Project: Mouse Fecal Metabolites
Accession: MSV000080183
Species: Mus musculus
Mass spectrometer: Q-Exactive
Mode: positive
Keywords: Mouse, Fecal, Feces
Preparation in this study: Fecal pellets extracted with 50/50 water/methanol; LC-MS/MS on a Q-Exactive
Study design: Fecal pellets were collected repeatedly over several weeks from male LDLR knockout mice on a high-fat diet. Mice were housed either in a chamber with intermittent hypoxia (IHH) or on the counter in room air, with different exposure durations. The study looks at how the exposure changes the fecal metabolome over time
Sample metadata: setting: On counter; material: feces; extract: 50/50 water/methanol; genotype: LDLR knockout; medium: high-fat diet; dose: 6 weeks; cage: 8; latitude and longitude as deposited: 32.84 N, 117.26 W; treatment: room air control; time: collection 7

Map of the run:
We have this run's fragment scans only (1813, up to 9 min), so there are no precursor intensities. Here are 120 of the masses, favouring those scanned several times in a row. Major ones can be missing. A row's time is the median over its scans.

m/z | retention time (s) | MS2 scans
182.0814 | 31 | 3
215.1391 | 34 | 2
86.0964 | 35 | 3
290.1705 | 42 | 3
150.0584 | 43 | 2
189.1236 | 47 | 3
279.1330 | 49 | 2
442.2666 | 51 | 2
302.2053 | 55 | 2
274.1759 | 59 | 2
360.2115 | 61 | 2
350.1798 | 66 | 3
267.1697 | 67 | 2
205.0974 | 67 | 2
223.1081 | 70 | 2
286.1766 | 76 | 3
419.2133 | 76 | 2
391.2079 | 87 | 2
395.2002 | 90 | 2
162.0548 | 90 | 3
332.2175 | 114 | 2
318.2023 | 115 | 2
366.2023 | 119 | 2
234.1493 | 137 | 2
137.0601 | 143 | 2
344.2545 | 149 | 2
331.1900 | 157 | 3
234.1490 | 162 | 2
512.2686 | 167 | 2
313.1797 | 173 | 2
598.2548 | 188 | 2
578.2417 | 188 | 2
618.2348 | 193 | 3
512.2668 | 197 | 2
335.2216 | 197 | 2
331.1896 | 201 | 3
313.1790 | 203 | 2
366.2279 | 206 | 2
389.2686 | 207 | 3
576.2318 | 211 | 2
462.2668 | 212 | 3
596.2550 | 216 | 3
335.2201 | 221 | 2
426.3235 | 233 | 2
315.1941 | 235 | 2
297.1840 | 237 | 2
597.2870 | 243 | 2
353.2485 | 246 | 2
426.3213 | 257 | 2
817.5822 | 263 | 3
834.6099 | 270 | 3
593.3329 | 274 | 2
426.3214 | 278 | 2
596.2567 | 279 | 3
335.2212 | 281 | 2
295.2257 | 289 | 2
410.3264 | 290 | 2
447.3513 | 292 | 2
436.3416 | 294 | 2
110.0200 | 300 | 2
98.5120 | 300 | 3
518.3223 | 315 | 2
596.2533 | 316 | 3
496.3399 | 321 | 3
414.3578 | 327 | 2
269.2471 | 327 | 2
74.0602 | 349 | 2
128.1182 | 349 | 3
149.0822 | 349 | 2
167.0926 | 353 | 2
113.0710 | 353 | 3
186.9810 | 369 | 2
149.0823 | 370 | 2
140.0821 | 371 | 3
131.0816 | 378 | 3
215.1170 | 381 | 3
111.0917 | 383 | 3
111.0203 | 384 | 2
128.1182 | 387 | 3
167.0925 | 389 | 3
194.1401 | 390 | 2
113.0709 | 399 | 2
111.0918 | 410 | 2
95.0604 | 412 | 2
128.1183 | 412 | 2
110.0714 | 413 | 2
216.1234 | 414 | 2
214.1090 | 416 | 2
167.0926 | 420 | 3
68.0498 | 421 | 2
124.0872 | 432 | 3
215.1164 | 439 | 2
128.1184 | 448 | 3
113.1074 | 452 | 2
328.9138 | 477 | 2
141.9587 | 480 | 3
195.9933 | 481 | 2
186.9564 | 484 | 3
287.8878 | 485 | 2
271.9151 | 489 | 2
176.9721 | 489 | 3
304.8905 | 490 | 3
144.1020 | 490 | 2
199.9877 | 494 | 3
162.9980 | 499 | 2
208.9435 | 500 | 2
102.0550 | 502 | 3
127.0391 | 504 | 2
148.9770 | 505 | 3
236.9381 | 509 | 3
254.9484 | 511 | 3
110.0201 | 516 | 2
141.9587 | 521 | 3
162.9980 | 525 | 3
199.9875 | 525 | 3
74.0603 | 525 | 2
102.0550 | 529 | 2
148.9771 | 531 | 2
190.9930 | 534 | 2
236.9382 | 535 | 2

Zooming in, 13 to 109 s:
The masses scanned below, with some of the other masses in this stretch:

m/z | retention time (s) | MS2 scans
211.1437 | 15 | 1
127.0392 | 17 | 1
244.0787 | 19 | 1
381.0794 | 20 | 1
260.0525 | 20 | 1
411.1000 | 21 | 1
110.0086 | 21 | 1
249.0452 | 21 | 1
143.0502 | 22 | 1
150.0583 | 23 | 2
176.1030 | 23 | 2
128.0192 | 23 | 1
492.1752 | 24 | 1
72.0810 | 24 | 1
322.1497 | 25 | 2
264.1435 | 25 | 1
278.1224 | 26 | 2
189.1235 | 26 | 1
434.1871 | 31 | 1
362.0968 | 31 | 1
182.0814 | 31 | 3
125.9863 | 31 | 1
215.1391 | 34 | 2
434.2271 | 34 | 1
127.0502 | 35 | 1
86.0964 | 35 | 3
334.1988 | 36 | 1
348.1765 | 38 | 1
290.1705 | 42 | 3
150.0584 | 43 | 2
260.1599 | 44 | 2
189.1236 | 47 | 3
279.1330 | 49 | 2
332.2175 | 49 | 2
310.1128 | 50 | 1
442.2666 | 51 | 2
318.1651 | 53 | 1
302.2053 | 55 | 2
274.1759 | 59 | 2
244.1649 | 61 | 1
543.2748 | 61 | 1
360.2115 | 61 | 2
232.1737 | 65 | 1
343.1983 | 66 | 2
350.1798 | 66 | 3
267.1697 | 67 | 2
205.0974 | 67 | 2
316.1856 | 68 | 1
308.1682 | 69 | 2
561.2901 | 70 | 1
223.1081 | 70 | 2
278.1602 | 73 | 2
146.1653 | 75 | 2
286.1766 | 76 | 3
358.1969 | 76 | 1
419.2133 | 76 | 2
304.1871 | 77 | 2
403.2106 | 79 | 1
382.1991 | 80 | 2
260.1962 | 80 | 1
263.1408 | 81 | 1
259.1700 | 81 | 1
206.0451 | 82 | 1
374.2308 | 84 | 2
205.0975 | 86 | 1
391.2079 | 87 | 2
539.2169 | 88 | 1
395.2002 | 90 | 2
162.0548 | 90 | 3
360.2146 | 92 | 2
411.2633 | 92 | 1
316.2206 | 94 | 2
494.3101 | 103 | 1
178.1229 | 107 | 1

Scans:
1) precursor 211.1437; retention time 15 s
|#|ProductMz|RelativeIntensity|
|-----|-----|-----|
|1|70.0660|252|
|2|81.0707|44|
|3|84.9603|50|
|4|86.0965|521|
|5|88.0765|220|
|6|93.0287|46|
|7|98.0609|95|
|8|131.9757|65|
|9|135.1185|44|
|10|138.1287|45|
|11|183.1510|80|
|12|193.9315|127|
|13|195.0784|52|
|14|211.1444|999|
[M+H]+ of C11H18N2O2; a weak lead is Cyclo(proline-leucine), CC(C)CC1NC(=O)C2CCCN2C1=O or something close to it. (p = 0.53). Likely class: Carboxylic acids and derivatives.
Assigned peaks: 70.0660 C4H8N+; 81.0707 C6H9+; 86.0965 C5H12N+; 88.0765 C4H10NO+; 98.0609 C5H8NO+; 138.1287 C9H16N+ loss of C2H3NO2; 211.1444 C11H19N2O2+ (precursor)
Structure candidates for C11H18N2O2 [M+H]+, most likely first: Cyclo(proline-leucine), CC(C)CC1NC(=O)C2CCCN2C1=O: 0.32; CC(C)CC1C(=O)NC2CCCN2C1=O: 0.04; other: 0.64

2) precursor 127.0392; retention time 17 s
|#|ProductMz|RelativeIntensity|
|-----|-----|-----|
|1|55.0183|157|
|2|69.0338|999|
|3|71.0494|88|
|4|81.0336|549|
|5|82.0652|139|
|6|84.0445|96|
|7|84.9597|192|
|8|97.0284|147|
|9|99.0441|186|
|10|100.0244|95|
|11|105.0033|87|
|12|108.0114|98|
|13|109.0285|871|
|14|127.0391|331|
Composition C6H7O3+; not identified further. (p = 1.00).
Assigned peaks: 55.0183 C3H3O+ loss of C3H4O2; 69.0338 C4H5O+ loss of C2H2O2; 71.0494 C4H7O+ loss of C2O2; 81.0336 C5H5O+ loss of CH2O2; 97.0284 C5H5O2+ loss of CH2O; 99.0441 C5H7O2+ loss of CO; 109.0285 C6H5O2+ loss of H2O; 127.0391 C6H7O3+ (precursor)

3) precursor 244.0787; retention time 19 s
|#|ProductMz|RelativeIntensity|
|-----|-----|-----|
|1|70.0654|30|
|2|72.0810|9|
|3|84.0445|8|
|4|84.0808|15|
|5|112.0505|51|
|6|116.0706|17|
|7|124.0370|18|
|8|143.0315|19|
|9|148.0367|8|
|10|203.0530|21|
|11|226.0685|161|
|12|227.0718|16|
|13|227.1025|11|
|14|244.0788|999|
[M+Na]+ of C8H15NO6; a weak lead is N-acetylglucosamine, CC(=O)NC1C(O)OC(CO)C(O)C1O or something close to it. (p = 0.55). Likely class: Organooxygen compounds.
Assigned peaks: 70.0654 C4H8N+; 72.0810 C4H10N+; 84.0445 C4H6NO+; 84.0808 C5H10N+; 116.0706 C5H10NO2+; 124.0370 C4H7NNaO2+; 143.0315 C4H8NaO4+; 203.0530 C6H12NaO6+ loss of C2H3N; 226.0685 C8H13NNaO5+ loss of H2O; 244.0788 C8H15NNaO6+ (precursor)
Structure candidates for C8H15NO6 [M+Na]+, most likely first: N-acetylglucosamine, CC(=O)NC1C(O)OC(CO)C(O)C1O: 0.36; N-Acetyl-D-Mannosamine, CC(=O)NC(C=O)C(O)C(O)C(O)CO: 0.12; other: 0.52

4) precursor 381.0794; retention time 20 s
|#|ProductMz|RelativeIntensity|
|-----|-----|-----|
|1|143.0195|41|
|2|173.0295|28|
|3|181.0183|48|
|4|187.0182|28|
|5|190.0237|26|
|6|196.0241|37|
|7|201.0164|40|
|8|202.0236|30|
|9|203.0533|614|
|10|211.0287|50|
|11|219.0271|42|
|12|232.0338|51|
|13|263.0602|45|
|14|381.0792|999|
Best ion formula, uncertain: C15H18NaO10+. (p = 0.57).
Assigned peaks: 201.0164 C9H6NaO4+; 203.0533 C6H12NaO6+; 219.0271 C9H8NaO5+; 381.0792 C15H18NaO10+ (precursor)

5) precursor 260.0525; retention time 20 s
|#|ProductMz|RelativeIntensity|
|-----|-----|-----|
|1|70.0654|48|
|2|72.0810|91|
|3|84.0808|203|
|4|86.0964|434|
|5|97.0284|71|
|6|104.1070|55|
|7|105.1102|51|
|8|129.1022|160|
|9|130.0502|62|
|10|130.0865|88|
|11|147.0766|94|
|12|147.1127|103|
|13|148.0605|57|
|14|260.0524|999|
Elutes with scan 3, and the two masses fit one molecule, C8H15NO6, as [M+Na]+ there and [M+K]+ here. So this ion is probably C8H15KNO6+.
Assigned peaks: 70.0654 C4H8N+; 72.0810 C4H10N+; 84.0808 C5H10N+; 86.0964 C5H12N+; 97.0284 C5H5O2+; 104.1070 C5H14NO+; 130.0502 C5H8NO3+; 130.0865 C6H12NO2+; 148.0605 C5H10NO4+; 260.0524 C8H15KNO6+ (precursor)

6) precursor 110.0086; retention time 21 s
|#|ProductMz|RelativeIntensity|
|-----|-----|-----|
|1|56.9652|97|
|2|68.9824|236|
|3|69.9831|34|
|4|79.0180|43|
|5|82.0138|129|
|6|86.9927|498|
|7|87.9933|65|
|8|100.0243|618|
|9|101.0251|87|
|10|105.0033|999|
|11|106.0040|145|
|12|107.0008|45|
Probably not a sample metabolite as such: magnesium adduct ion, MgC3H4NO2+. (p = 0.96)

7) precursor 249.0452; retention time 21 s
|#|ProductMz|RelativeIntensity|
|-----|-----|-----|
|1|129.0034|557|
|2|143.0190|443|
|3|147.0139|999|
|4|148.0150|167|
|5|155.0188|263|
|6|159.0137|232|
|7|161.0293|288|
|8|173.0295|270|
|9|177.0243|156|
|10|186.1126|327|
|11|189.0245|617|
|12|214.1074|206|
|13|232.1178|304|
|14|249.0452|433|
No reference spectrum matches. No formula scored well. Losses from the precursor: C2H4O2 to 189.0245.

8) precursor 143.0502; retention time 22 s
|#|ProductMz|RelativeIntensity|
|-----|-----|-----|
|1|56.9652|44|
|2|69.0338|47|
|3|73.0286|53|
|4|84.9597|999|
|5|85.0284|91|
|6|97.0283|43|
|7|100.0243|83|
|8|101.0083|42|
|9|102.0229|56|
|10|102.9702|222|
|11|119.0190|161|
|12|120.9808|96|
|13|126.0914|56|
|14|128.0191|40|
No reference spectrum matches. No formula scored well.

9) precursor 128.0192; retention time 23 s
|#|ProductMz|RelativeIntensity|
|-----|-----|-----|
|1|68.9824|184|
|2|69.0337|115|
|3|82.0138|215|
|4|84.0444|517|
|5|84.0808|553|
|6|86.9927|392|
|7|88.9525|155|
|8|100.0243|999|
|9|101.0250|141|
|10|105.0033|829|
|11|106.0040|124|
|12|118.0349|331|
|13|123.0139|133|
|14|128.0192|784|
Probably not a sample metabolite as such: magnesium adduct ion, MgC3H6NO3+. (p = 0.73)

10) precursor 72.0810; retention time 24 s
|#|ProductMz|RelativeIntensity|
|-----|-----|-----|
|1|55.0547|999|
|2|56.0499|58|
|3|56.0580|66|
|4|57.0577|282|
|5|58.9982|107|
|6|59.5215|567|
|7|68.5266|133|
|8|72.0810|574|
Best ion formula, uncertain: C4H10N+. May be an in-source fragment. (p = 0.87).
Assigned peaks: 55.0547 C4H7+ loss of NH3; 56.0499 C3H6N+ loss of CH4; 72.0810 C4H10N+ (precursor)

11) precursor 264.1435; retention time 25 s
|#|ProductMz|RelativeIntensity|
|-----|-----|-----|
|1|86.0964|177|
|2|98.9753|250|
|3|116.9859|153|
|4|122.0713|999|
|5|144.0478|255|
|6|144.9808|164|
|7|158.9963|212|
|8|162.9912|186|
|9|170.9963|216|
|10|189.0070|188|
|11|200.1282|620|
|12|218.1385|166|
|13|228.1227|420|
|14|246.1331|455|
Composition C11H22NO6+; not identified further. A better scan would help confirm this.

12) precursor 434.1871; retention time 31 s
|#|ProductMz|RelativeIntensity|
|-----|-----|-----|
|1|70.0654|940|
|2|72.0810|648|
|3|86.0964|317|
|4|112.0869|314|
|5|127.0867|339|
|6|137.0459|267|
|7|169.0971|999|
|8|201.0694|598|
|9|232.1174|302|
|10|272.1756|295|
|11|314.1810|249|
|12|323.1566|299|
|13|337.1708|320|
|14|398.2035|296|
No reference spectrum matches. No formula scored well. Fragments with one fitting formula: 127.0867 C6H11N2O+, 86.0964 C5H12N+, 72.0810 C4H10N+, 70.0654 C4H8N+. Possible markers: 86.0964 (leucine or isoleucine immonium), 70.0654 (proline immonium).

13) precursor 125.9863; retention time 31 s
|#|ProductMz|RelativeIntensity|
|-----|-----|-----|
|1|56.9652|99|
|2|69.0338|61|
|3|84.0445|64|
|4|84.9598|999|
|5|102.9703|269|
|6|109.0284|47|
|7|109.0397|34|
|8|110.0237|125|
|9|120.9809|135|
Probably not a sample metabolite as such: calcium adduct ion, CaC3H4NO2+. (p = 0.65)

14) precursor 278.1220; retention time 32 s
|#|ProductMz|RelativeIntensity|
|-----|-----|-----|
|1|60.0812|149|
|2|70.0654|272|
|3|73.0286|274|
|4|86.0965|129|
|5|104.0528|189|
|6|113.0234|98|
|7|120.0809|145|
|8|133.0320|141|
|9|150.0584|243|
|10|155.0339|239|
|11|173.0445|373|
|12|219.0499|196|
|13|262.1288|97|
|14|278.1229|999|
Best ion formula, uncertain: C11H20NO7+. (p = 0.53).
Assigned peaks: 60.0812 C3H10N+; 70.0654 C4H8N+; 73.0286 C3H5O2+; 86.0965 C5H12N+; 113.0234 C5H5O3+; 120.0809 C8H10N+; 173.0445 C7H9O5+; 219.0499 C8H11O7+ loss of C3H9N; 278.1229 C11H20NO7+ (precursor)

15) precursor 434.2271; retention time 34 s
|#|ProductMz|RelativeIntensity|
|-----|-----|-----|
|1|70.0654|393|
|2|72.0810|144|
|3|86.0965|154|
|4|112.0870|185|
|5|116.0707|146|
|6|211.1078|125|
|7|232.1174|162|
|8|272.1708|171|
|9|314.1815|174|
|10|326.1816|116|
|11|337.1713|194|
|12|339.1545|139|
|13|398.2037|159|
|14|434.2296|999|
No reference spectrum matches. No formula scored well. Fragments with one fitting formula: 116.0707 C5H10NO2+, 86.0965 C5H12N+, 72.0810 C4H10N+, 70.0654 C4H8N+. Possible markers: 86.0965 (leucine or isoleucine immonium), 70.0654 (proline immonium).

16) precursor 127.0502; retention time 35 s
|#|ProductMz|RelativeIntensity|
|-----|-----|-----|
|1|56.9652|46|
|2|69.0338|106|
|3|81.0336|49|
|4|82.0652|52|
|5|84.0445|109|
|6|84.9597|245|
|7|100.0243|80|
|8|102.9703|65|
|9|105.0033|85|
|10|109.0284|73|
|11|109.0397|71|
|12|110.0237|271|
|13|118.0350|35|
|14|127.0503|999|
Likely formula C5H6N2O2 ([M+H]+, ion C5H7N2O2+).

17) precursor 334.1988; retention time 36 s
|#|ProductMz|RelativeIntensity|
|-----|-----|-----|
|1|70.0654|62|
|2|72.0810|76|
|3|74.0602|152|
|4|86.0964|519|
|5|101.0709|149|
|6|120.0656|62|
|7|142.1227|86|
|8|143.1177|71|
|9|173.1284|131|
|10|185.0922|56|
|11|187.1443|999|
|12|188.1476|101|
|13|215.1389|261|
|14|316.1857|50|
Likely formula C14H27N3O6 ([M+H]+, ion C14H28N3O6+). (p = 0.96). Likely class: Polypeptides.
Assigned peaks: 70.0654 C4H8N+; 72.0810 C4H10N+; 74.0602 C3H8NO+; 86.0964 C5H12N+; 101.0709 C4H9N2O+; 120.0656 C4H10NO3+; 142.1227 C8H16NO+; 143.1177 C7H15N2O+; 173.1284 C8H17N2O2+; 185.0922 C8H13N2O3+; 187.1443 C9H19N2O2+; 215.1389 C10H19N2O3+; 316.1857 C14H26N3O5+ loss of H2O
Structure candidates for C14H27N3O6 [M+H]+, most likely first: Thr-Leu-Thr, CC(C)CC(NC(=O)C(N)C(C)O)C(=O)NC(C(=O)O)C(C)O: 0.19; Thr-Ile-Thr, CCC(C)C(NC(=O)C(N)C(C)O)C(=O)NC(C(=O)O)C(C)O: 0.11; other: 0.70

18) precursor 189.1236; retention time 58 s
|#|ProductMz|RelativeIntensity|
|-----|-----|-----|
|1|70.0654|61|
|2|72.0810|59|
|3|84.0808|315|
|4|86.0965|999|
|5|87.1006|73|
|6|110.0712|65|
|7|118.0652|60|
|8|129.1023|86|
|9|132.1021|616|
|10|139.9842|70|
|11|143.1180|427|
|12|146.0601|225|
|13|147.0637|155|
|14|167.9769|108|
Putatively Gly-Ile (C8H16N2O3, [M+H]+): N(C(=O)CN)C(C(=O)O)C(C)CC Regioisomers cannot be ruled out by MS2. (Organic acids and derivatives > Carboxylic acids and derivatives).
Assigned peaks: 70.0654 C4H8N+; 72.0810 C4H10N+; 84.0808 C5H10N+; 86.0965 C5H12N+; 129.1023 C6H13N2O+ loss of C2H4O2; 132.1021 C6H14NO2+ loss of C2H3NO; 143.1180 C7H15N2O+ loss of CH2O2

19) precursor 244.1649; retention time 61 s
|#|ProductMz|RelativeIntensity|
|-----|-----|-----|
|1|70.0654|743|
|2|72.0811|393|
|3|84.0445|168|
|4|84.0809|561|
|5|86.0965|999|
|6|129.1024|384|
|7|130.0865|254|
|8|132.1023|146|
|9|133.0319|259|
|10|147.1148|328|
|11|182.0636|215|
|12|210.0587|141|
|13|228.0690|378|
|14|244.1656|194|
Likely formula C11H21N3O3 ([M+H]+, ion C11H22N3O3+). (p = 0.83). Likely class: Carboxylic acids and derivatives.
Assigned peaks: 70.0654 C4H8N+; 72.0811 C4H10N+; 84.0445 C4H6NO+; 84.0809 C5H10N+; 86.0965 C5H12N+; 129.1024 C6H13N2O+; 130.0865 C6H12NO2+; 132.1023 C6H14NO2+; 244.1656 C11H22N3O3+ (precursor)

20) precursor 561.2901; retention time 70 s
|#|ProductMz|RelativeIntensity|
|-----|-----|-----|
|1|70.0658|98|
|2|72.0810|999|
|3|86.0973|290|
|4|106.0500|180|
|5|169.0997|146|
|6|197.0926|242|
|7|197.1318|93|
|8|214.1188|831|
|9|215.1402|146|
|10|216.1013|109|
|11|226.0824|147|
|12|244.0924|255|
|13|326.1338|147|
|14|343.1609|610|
Likely formula C23H40N6O10 ([M+H]+, ion C23H41N6O10+). (p = 0.99). Likely class: Carboxylic acids and derivatives.
Assigned peaks: 70.0658 C4H8N+; 72.0810 C4H10N+; 86.0973 C5H12N+; 106.0500 C3H8NO3+; 197.0926 C9H13N2O3+; 197.1318 C15H17+; 214.1188 C9H16N3O3+; 215.1402 C10H19N2O3+; 216.1013 C13H14NO2+; 226.0824 C9H12N3O4+; 244.0924 C9H14N3O5+; 326.1338 C14H20N3O6+

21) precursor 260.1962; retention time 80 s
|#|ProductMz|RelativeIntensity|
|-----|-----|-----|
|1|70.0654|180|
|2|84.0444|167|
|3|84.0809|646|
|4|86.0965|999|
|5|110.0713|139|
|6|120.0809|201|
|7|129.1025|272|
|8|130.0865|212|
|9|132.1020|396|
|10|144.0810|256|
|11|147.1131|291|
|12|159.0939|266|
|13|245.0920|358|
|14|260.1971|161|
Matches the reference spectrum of isoleucyl-lysine. Formula C12H25N3O3, ion [M+H]+, structure CCC(C)C(N)C(=O)NC(CCCCN)C(=O)O. Isomers are not excluded. (Carboxylic acids and derivatives).
Assigned peaks: 70.0654 C4H8N+; 84.0444 C4H6NO+; 84.0809 C5H10N+; 86.0965 C5H12N+; 120.0809 C8H10N+; 129.1025 C6H13N2O+; 130.0865 C6H12NO2+; 132.1020 C6H14NO2+; 147.1131 C6H15N2O2+; 260.1971 C12H26N3O3+ (precursor)

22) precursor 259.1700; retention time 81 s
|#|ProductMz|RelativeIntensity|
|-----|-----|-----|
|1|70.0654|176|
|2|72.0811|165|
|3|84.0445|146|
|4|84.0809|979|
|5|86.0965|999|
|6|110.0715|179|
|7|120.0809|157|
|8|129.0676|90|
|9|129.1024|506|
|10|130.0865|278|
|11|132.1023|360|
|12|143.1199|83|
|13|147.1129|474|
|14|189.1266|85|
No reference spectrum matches. No formula scored well. Fragments with one fitting formula: 86.0965 C5H12N+, 84.0809 C5H10N+, 72.0811 C4H10N+, 70.0654 C4H8N+. Possible markers: 86.0965 (leucine or isoleucine immonium), 84.0809 (lysine or pipecolate immonium), 70.0654 (proline immonium).

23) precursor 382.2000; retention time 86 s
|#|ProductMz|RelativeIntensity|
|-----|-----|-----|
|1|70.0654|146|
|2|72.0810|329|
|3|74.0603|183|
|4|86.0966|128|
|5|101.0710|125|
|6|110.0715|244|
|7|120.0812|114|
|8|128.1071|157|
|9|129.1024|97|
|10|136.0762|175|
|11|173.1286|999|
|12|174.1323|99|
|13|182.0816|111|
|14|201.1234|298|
Likely formula C18H27N3O6 ([M+H]+, ion C18H28N3O6+). (p = 0.96). Likely class: Polypeptides.
Assigned peaks: 70.0654 C4H8N+; 72.0810 C4H10N+; 74.0603 C3H8NO+; 86.0966 C5H12N+; 101.0710 C4H9N2O+; 110.0715 C5H8N3+; 120.0812 C8H10N+; 128.1071 C7H14NO+; 129.1024 C6H13N2O+; 136.0762 C8H10NO+; 173.1286 C8H17N2O2+; 182.0816 C9H12NO3+; 201.1234 C9H17N2O3+
Structure candidates for C18H27N3O6 [M+H]+, most likely first: Thr-Val-Tyr, CC(C)C(NC(=O)C(N)C(C)O)C(=O)NC(Cc1ccc(O)cc1)C(=O)O: 0.50; Val-Thr-Tyr, CC(C)C(N)C(=O)NC(C(=O)NC(Cc1ccc(O)cc1)C(=O)O)C(C)O: 0.04; other: 0.46

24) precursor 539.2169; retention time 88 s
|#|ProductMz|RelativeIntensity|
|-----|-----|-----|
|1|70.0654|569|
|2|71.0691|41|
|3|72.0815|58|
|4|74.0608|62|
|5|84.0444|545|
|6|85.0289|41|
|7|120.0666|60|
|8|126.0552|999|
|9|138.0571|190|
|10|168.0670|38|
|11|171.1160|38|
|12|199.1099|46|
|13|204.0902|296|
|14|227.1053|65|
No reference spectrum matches. No formula scored well. Fragments with one fitting formula: 126.0552 C6H8NO2+, 84.0444 C4H6NO+, 74.0608 C3H8NO+, 72.0815 C4H10N+, 70.0654 C4H8N+. Possible markers: 84.0444 (glutamate or glutamine fragment), 70.0654 (proline immonium).

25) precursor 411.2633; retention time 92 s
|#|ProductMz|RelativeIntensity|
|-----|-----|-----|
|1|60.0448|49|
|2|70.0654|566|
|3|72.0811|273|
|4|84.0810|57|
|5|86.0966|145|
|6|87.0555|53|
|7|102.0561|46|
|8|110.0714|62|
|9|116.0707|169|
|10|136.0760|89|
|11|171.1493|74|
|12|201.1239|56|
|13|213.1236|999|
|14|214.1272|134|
[M+H]+ of C20H34N4O5; probably CC(C)C(N)C(=O)NC(C(=O)N1CCCC1C(=O)N1CCCC1C(=O)O)C(C)C or a near isomer. (p = 0.73). Likely class: Polypeptides.
Assigned peaks: 60.0448 C2H6NO+; 70.0654 C4H8N+; 72.0811 C4H10N+; 84.0810 C5H10N+; 86.0966 C5H12N+; 87.0555 C3H7N2O+; 110.0714 C5H8N3+; 116.0707 C5H10NO2+; 136.0760 C8H10NO+; 171.1493 C9H19N2O+; 201.1239 C9H17N2O3+; 213.1236 C10H17N2O3+

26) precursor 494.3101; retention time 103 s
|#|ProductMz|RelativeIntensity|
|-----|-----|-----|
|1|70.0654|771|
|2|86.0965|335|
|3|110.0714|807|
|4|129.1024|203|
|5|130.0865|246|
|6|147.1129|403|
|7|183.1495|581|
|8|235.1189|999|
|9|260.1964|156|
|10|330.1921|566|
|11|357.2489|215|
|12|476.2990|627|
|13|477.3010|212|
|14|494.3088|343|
Likely formula C23H39N7O5 ([M+H]+, ion C23H40N7O5+). (p = 0.98). Likely class: Polypeptides.
Assigned peaks: 70.0654 C4H8N+; 86.0965 C5H12N+; 110.0714 C5H8N3+; 129.1024 C6H13N2O+; 130.0865 C6H12NO2+; 147.1129 C6H15N2O2+; 183.1495 C10H19N2O+; 235.1189 C11H15N4O2+; 260.1964 C12H26N3O3+; 330.1921 C17H24N5O2+; 357.2489 C17H33N4O4+; 476.2990 C23H38N7O4+ loss of H2O; 494.3088 C23H40N7O5+ (precursor)
Structure candidates for C23H39N7O5 [M+H]+, most likely first: CC(C)CC(NC(=O)C1CCCN1C(=O)C(N)Cc1cnc[nH]1)C(=O)NC(CCCCN)C(=O)O (in silico): 0.07; CCC(C)C(NC(=O)C1CCCN1C(=O)C(N)Cc1cnc[nH]1)C(=O)NC(CCCCN)C(=O)O (in silico): 0.03; other: 0.90

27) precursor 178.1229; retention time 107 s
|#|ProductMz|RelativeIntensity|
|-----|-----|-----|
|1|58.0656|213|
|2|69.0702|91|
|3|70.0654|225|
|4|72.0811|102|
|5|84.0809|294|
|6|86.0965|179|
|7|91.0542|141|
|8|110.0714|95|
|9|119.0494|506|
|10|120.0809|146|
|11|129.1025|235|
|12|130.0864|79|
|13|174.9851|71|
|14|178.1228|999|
Composition C11H16NO+; not identified further. (p = 0.92).
Assigned peaks: 58.0656 C3H8N+; 69.0702 C5H9+; 70.0654 C4H8N+; 72.0811 C4H10N+; 84.0809 C5H10N+ loss of C6H6O; 86.0965 C5H12N+ loss of C6H4O; 91.0542 C7H7+ loss of C4H9NO; 119.0494 C8H7O+ loss of C3H9N; 120.0809 C8H10N+ loss of C3H6O; 178.1228 C11H16NO+ (precursor)
Structure candidates for C11H16NO [M]+, most likely first: (2-formylphenyl)methyl-trimethylazanium, C[N+](C)(C)Cc1ccccc1C=O: 0.09; trimethyl(phenacyl)azanium, C[N+](C)(C)CC(=O)c1ccccc1: 0.06; other: 0.85

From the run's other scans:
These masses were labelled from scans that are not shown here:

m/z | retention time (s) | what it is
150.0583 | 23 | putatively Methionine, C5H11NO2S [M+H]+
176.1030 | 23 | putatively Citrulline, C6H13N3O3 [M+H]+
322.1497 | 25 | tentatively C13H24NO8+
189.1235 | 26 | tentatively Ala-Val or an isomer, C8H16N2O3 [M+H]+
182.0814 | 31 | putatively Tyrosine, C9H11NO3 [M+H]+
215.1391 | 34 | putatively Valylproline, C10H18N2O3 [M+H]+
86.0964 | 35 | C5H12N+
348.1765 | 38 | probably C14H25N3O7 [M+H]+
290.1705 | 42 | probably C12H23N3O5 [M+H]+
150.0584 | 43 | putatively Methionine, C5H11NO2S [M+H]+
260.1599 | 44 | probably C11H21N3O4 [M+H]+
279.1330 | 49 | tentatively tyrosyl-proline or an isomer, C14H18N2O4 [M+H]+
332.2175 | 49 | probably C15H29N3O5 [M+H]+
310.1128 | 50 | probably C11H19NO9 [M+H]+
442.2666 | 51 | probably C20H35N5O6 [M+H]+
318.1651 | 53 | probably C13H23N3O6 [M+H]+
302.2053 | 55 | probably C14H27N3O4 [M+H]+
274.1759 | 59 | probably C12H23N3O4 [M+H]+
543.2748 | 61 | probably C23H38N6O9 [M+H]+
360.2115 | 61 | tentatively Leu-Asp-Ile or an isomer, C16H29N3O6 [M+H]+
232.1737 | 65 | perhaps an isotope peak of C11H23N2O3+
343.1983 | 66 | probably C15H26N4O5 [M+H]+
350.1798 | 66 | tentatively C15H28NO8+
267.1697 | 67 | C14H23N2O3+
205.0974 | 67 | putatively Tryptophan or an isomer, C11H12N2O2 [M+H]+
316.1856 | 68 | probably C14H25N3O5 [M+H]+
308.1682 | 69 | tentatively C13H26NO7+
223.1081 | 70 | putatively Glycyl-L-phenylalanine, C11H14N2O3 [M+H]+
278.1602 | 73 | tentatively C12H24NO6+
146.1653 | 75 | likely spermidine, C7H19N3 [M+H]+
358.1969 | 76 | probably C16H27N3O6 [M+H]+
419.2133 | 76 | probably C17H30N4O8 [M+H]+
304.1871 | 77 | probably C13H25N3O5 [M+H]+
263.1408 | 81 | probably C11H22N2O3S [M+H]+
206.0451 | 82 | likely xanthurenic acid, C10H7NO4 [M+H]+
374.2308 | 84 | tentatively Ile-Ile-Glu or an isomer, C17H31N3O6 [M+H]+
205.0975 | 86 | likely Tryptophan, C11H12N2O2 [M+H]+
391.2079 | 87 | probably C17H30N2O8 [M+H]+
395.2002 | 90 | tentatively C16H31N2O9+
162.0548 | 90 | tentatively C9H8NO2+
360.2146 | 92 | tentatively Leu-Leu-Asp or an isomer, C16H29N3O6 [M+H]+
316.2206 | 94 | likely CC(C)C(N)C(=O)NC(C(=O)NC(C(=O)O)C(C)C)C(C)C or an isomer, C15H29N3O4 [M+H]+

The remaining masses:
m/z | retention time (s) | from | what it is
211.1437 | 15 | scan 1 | tentatively Cyclo(proline-leucine) or an isomer, C11H18N2O2 [M+H]+
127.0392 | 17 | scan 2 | C6H7O3+
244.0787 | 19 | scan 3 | tentatively N-acetylglucosamine or an isomer, C8H15NO6 [M+Na]+
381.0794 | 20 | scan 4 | tentatively C15H18NaO10+
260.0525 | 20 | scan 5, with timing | probably [M+K]+ of the molecule that gives 244.0787 (tentatively N-acetylglucosamine or an isomer)
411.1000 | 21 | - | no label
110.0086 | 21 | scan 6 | probably a magnesium adduct ion
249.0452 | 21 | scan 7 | no label
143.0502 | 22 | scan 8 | no label
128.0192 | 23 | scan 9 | probably a magnesium adduct ion
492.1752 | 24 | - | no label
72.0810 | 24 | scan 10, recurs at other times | tentatively C4H10N+ (perhaps background, or a peak's tail)
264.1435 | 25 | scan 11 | probably C11H22NO6+
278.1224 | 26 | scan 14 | tentatively C11H20NO7+
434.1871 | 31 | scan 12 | no label
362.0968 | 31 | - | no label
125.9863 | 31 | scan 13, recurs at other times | probably a calcium adduct ion (perhaps background, or a peak's tail)
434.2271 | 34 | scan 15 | no label
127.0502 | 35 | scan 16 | probably C5H6N2O2 [M+H]+
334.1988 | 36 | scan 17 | probably C14H27N3O6 [M+H]+
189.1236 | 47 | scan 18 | putatively Gly-Ile or an isomer, C8H16N2O3 [M+H]+
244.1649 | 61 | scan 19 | probably C11H21N3O3 [M+H]+
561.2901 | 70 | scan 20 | probably C23H40N6O10 [M+H]+
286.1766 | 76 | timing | probably [M+H-H2O]+ of the molecule that gives 304.1871 (C13H25N3O5)
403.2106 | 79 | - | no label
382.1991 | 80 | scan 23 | probably C18H27N3O6 [M+H]+
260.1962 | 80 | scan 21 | putatively isoleucyl-lysine or an isomer, C12H25N3O3 [M+H]+
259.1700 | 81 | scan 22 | no label
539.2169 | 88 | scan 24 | no label
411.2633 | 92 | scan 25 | likely CC(C)C(N)C(=O)NC(C(=O)N1CCCC1C(=O)N1CCCC1C(=O)O)C(C)C or an isomer, C20H34N4O5 [M+H]+
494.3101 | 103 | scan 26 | probably C23H39N7O5 [M+H]+
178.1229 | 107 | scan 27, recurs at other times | C11H16NO+ (perhaps background, or a peak's tail)

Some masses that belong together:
- At 19 s, 2 masses probably come from one molecule, tentatively N-acetylglucosamine or an isomer (C8H15NO6): 244.0787 [M+Na]+ and 260.0525 [M+K]+.
- At 77 s, 2 masses probably come from one molecule, C13H25N3O5: 304.1871 [M+H]+ and 286.1766 [M+H-H2O]+.